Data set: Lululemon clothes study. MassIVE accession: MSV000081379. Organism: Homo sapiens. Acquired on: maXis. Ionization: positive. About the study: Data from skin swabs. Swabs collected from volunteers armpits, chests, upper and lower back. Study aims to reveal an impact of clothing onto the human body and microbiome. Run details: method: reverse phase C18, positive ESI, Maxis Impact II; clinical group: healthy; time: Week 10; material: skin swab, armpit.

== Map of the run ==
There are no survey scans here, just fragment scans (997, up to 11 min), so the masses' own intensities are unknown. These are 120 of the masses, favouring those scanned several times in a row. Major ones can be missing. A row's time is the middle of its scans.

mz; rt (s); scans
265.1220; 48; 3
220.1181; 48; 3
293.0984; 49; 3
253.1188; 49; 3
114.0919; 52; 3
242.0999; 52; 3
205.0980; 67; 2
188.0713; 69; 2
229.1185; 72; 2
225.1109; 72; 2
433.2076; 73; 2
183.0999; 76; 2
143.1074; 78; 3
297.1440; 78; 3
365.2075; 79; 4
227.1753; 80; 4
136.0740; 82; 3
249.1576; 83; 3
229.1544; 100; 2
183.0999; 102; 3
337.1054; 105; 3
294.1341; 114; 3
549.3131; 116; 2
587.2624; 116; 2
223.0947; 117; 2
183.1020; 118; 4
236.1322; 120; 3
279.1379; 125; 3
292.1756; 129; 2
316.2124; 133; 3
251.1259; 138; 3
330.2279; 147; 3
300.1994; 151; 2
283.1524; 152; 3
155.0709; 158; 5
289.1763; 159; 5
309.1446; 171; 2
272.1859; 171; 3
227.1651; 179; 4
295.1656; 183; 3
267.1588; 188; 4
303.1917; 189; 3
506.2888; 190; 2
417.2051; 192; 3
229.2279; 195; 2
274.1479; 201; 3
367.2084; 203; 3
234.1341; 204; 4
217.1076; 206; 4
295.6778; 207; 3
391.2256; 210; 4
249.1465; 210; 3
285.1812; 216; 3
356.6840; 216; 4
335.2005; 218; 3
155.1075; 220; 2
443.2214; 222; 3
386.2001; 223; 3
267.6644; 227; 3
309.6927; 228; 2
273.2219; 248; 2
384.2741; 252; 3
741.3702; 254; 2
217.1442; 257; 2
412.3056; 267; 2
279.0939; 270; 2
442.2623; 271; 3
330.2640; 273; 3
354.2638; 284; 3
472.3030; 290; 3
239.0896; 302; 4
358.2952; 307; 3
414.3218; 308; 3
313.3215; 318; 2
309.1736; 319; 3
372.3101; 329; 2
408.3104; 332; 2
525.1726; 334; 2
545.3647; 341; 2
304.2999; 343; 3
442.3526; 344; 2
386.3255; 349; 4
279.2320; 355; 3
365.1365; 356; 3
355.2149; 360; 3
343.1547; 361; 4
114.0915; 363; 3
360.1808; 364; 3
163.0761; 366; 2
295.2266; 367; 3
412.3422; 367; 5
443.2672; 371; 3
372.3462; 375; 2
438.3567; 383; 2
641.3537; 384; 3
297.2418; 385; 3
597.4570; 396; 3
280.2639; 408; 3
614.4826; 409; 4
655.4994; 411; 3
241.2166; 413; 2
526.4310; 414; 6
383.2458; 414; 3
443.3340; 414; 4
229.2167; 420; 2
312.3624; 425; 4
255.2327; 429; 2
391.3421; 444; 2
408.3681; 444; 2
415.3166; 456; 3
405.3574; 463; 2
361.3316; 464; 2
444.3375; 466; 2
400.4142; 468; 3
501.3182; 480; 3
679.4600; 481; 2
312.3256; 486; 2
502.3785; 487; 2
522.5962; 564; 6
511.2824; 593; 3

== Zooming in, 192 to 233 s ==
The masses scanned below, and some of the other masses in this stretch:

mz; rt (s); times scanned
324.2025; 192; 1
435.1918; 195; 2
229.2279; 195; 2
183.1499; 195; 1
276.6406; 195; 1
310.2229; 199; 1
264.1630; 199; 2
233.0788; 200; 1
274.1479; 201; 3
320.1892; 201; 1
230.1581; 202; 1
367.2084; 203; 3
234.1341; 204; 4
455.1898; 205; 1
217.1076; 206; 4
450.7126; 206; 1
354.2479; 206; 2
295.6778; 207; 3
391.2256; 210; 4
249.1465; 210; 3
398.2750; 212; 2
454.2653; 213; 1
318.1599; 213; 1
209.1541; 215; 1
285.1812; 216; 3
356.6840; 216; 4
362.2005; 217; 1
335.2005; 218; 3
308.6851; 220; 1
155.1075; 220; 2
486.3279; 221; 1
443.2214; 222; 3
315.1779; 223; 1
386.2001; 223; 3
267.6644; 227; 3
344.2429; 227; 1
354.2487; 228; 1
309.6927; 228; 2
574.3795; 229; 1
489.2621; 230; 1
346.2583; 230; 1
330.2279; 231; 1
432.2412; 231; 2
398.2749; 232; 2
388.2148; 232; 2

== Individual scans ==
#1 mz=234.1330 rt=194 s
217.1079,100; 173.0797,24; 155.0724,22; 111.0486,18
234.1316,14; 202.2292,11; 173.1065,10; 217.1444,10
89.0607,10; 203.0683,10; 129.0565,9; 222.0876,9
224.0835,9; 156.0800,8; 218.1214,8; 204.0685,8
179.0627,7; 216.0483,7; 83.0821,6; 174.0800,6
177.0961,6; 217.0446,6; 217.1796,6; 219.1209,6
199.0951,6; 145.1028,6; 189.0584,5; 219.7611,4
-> Best ion formula, uncertain: C10H20NO5+.
Fragment ions:
- 234.1316 = C10H20NO5+ (precursor)
- 217.1079 = C10H17O5+
- 199.0951 = C10H15O4+
- 173.0797 = C8H13O4+
- 129.0565 = C6H9O3+
- 89.0607 = C4H9O2+
Structure candidates, most likely first:
- Lactone G (AA-DEG), O=C1CCCCC(=O)OCCOCCO1 as [M+NH4]+ (15%)
- Hopantenic acid, CC(C)(CO)C(O)C(=O)NCCCC(=O)O as [M+H]+ (4%)
- not listed (81%)

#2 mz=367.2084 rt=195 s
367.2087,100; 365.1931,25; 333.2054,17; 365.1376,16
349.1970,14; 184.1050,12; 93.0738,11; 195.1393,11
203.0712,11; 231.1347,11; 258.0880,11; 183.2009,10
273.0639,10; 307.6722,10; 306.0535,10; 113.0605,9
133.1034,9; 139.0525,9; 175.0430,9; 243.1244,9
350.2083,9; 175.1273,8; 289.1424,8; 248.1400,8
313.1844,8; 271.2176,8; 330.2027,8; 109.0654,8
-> Best ion formula, uncertain: C18H32NaO6+. Another ion of the same compound would help confirm this.

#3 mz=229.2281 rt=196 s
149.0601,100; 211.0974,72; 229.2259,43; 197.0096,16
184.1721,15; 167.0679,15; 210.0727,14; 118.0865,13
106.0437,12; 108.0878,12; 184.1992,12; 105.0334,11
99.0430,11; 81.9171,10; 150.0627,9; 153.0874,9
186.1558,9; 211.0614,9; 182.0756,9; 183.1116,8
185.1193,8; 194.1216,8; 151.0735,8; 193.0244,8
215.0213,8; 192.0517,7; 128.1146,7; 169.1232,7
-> Composition C13H29N2O+; not identified further. This scan alone may not settle the call. Some main peaks are unassigned, so the spectrum may be mixed.

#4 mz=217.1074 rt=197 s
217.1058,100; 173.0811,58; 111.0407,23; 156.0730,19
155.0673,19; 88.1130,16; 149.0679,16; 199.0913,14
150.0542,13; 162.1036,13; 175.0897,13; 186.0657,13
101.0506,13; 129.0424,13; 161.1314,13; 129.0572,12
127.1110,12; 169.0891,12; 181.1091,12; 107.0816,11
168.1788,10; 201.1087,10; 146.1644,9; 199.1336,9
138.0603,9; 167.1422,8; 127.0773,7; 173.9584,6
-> Best ion formula, uncertain: C10H17O5+. May be an in-source fragment. Some main peaks are unassigned, so the spectrum may be mixed.

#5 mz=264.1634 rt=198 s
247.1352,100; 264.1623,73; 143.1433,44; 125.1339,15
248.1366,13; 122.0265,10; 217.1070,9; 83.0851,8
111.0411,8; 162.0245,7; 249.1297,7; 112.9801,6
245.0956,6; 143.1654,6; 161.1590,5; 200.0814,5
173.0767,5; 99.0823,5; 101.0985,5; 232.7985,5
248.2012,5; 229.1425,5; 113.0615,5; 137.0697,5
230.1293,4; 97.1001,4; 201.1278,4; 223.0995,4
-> Precursor loses NH3 to 247.1352. By mass alone: 125.1339 C9H17+, 99.0823 C6H11O+, 83.0851 C6H11+. Candidate ion formulas, none certain: C12H26NO3S+ 0.32. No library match.

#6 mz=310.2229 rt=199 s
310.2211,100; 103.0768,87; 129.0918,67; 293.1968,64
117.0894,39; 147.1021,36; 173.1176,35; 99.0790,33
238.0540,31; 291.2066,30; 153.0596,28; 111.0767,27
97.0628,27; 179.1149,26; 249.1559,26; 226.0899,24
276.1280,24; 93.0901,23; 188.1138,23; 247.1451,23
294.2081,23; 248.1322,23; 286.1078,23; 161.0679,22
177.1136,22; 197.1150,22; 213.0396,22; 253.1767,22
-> Precursor loses NH3 to 293.1968. Candidate ion formulas, none certain: C14H32NO6+ 0.33. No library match.

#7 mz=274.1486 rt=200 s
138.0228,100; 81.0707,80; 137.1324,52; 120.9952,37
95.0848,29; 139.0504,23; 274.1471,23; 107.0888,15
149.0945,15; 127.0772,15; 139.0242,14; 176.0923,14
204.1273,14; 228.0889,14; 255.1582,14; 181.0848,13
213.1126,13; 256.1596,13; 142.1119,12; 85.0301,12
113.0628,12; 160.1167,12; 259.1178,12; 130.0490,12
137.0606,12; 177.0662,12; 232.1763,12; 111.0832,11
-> C13H24NO3S+; most likely C13H23NO3S as [M+H]+. No structure assigned. This scan alone may not settle the call.
Fragment ions:
- 274.1471 = C13H24NO3S+ (precursor)
- 181.0848 = C10H13O3+
- 160.1167 = C8H18NS+
- 149.0945 = C10H13O+
- 138.0228 = C3H8NO3S+
- 137.1324 = C10H17+
- 137.0606 = C8H9O2+
- 130.0490 = C5H8NO3+
- 127.0772 = C7H11O2+
- 120.9952 = C3H5O3S+
- 95.0848 = C7H11+
- 85.0301 = C4H5O2+
- 81.0707 = C6H9+
Structure candidates for C13H23NO3S [M+H]+, most likely first:
- CC1(C)C2CCC1(C)C(NC(=O)CS(C)(=O)=O)C2 (in silico) (13%)
- not listed (87%)

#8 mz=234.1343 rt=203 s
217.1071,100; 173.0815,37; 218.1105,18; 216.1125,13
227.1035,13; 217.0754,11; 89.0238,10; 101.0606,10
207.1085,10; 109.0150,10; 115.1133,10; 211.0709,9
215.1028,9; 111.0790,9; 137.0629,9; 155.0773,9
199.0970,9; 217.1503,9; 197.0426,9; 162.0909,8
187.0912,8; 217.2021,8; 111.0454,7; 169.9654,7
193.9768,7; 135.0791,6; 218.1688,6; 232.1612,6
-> Best ion formula, uncertain: C10H20NO5+.
Fragment ions:
- 217.1071 = C10H17O5+
- 199.0970 = C10H15O4+
- 173.0815 = C8H13O4+
- 162.0909 = C10H12NO+
- 135.0791 = C9H11O+
- 115.1133 = C7H15O+
- 111.0790 = C7H11O+
- 111.0454 = C6H7O2+
- 109.0150 = C2H5O5+
- 101.0606 = C5H9O2+
- 89.0238 = C3H5O3+

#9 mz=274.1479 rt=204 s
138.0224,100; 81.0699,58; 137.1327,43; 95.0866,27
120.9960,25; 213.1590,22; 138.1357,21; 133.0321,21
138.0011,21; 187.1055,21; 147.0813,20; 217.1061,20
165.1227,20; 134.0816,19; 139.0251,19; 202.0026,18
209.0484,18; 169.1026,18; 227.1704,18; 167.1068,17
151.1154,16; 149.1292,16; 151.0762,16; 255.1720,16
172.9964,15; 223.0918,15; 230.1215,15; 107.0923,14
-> C13H24NO3S+; most likely C13H23NO3S as [M+H]+. No structure assigned. This scan alone may not settle the call.
Fragment ions:
- 230.1215 = C11H20NO2S+
- 167.1068 = C10H15O2+
- 151.0762 = C9H11O2+
- 147.0813 = C10H11O+
- 138.0224 = C3H8NO3S+
- 138.0011 = C6H4NOS+
- 137.1327 = C10H17+
- 134.0816 = C5H12NO3+
- 133.0321 = C5H9O2S+
- 120.9960 = C3H5O3S+
- 95.0866 = C7H11+
- 81.0699 = C6H9+
Structure candidates for C13H23NO3S [M+H]+, most likely first:
- CC1(C)C2CCC1(C)C(NC(=O)CS(C)(=O)=O)C2 (in silico) (13%)
- not listed (87%)

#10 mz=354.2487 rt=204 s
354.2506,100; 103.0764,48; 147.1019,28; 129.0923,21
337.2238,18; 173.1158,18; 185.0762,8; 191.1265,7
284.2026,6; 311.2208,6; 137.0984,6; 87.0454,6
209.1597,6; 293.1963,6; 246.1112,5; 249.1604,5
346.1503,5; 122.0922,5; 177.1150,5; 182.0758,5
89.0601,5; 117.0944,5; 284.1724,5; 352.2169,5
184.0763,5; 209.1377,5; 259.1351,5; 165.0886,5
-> Best ion formula, uncertain: C16H36NO7+. This spectrum alone may not be enough to confirm it.
Fragment ions:
- 354.2506 = C16H36NO7+ (precursor)
- 337.2238 = C16H33O7+
- 293.1963 = C14H29O6+
- 284.1724 = C11H26NO7+
- 209.1377 = C9H21O5+
- 191.1265 = C9H19O4+
- 173.1158 = C9H17O3+
- 147.1019 = C7H15O3+
- 129.0923 = C7H13O2+
- 103.0764 = C5H11O2+
- 89.0601 = C4H9O2+
- 87.0454 = C4H7O2+

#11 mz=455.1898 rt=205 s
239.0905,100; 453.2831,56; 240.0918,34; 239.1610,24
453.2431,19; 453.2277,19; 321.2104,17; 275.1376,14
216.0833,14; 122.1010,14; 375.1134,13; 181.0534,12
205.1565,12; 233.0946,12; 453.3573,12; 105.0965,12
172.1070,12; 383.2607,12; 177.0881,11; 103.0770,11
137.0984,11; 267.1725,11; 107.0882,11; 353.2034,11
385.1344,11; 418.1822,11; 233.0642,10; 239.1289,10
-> Best ion formula, uncertain: C20H32NaO10+. Another ion of the same compound would help confirm this.

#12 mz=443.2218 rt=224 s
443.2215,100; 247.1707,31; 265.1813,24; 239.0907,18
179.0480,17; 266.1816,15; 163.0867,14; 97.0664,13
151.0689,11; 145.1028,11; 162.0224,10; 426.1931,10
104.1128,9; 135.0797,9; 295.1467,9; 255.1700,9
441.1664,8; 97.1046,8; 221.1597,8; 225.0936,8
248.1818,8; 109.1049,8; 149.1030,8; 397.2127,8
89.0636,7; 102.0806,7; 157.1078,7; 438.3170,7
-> Precursor loses NH3 to 426.1931. By mass alone: 97.0664 C6H9O+. Candidate ion formulas, none certain: C21H35N2O6S+ 0.25. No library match.

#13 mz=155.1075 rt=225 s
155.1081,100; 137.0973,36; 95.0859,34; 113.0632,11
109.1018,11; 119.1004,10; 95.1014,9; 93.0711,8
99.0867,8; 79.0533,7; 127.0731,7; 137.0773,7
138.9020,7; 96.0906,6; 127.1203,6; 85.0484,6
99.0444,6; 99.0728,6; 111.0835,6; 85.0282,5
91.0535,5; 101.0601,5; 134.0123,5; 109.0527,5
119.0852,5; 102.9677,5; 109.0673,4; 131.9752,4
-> Composition C9H15O2+; not identified further.
Fragment ions:
- 155.1081 = C9H15O2+ (precursor)
- 137.0973 = C9H13O+
- 119.0852 = C9H11+
- 109.1018 = C8H13+
- 101.0601 = C5H9O2+
- 99.0444 = C5H7O2+
- 95.0859 = C7H11+
- 93.0711 = C7H9+
- 91.0535 = C7H7+
- 85.0282 = C4H5O2+
- 79.0533 = C6H7+
Structure candidates for C9H14O2 [M+H]+, most likely first:
- Octahydrocoumarin, trans-(-)-, O=C1CCC2CCCCC2O1 (9%)
- 5-pentyl-3H-furan-2-one, CCCCCC1=CCC(=O)O1 (6%)
- 4-pentyl-3H-furan-2-one, CCCCCC1=COC(=O)C1 (4%)
- not listed (81%)

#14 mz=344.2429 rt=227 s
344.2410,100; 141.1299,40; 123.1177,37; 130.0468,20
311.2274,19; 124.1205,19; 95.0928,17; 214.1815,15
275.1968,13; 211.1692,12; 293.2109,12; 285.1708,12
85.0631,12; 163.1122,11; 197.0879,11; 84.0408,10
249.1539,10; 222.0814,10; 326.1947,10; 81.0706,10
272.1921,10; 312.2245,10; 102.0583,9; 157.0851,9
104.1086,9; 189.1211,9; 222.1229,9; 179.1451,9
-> Best ion formula, uncertain: C18H34NO5+. This scan alone may not settle the call.

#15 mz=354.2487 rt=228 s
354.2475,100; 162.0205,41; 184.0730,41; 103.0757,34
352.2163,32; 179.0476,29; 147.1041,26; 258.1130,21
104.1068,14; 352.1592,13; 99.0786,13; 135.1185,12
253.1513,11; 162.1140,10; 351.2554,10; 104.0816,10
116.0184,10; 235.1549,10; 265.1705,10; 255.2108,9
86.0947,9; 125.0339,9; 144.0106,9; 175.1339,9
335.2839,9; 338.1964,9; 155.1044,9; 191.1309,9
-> By mass alone: 135.1185 C10H15+, 104.1068 C5H14NO+, 86.0947 C5H12N+. Possible markers: 104.1068 (choline). No confident formula. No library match.

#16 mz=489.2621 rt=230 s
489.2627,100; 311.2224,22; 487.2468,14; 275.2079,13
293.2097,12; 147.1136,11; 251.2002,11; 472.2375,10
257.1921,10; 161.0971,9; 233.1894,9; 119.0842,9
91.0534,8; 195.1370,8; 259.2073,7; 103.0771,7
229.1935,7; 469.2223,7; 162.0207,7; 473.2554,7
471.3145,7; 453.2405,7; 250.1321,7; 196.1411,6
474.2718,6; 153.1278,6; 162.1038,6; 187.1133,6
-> Precursor loses NH3 to 472.2375, 2 H2O to 453.2405. By mass alone: 103.0771 C5H11O2+. Candidate ion formulas, none certain: C23H41N2O7S+ 0.18. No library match.

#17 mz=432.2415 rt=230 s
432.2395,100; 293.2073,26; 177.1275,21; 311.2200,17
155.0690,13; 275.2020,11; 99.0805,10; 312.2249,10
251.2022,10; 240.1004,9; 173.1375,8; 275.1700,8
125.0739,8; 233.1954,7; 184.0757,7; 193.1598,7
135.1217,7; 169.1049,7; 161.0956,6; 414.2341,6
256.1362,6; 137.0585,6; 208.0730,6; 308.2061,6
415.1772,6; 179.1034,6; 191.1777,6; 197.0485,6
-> Precursor loses H2O to 414.2341. No confident formula. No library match.

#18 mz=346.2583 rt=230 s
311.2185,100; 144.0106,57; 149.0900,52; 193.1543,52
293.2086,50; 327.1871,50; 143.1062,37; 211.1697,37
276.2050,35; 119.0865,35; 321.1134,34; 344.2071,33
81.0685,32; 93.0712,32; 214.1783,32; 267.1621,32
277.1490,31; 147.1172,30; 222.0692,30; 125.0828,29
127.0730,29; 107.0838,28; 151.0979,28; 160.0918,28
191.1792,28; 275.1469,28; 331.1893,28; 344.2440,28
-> Best ion formula, uncertain: C18H36NO5+. This scan alone may not settle the call. Some main peaks are unassigned, so the spectrum may be mixed.

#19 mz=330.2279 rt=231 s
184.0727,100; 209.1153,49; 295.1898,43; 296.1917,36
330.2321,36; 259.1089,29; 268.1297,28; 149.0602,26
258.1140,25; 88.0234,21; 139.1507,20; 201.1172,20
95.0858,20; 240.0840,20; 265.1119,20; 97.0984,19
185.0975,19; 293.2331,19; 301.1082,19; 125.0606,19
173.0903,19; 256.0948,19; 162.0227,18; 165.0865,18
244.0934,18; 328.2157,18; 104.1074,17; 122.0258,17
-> Precursor loses H2O + NH3 to 295.1898. By mass alone: 104.1074 C5H14NO+. Possible markers: 104.1074 (choline). No confident formula. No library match.

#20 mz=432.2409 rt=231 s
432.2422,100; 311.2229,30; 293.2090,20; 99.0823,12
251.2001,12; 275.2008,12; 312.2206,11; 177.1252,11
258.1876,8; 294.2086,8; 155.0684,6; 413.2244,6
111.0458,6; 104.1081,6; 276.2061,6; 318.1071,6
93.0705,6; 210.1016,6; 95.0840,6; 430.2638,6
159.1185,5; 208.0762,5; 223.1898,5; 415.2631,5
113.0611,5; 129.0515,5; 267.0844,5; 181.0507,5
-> By mass alone: 111.0458 C6H7O2+, 104.1081 C5H14NO+, 99.0823 C6H11O+, 93.0705 C7H9+. Possible markers: 104.1081 (choline). No confident formula. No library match.

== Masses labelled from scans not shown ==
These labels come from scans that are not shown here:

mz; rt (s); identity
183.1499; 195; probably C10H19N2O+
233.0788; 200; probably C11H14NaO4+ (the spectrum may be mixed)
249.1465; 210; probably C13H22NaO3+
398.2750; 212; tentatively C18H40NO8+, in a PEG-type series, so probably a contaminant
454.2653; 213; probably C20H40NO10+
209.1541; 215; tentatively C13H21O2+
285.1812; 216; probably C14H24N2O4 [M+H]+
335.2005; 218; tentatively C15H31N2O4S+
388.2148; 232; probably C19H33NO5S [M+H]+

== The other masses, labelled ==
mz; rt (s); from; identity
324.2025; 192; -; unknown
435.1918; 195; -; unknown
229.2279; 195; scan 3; probably C13H29N2O+ (the spectrum may be mixed)
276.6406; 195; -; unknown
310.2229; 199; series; likely an ethoxylated polymer, one of a series with steps of C2H4O
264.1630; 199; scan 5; unknown
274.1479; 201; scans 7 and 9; probably C13H23NO3S [M+H]+
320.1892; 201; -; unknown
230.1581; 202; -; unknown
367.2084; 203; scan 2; tentatively C18H32NaO6+
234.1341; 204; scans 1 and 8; tentatively C10H20NO5+
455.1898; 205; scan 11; tentatively C20H32NaO10+
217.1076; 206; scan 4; tentatively C10H17O5+ (the spectrum may be mixed)
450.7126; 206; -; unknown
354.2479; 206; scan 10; tentatively C16H36NO7+, in a PEG-type series, so probably a contaminant
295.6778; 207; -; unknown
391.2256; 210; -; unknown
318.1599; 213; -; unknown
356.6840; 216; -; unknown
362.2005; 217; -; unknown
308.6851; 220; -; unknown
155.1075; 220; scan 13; C9H15O2+
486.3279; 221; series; likely an ethoxylated polymer, one of a series with steps of C2H4O
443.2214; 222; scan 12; unknown
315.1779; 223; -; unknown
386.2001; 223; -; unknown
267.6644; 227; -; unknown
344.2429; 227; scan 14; tentatively C18H34NO5+
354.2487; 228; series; likely an ethoxylated polymer, one of a series with steps of C2H4O
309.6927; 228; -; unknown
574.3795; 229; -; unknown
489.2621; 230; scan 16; unknown
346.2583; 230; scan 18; tentatively C18H36NO5+ (the spectrum may be mixed)
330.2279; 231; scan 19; unknown
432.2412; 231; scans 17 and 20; unknown
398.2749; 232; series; likely an ethoxylated polymer, one of a series with steps of C2H4O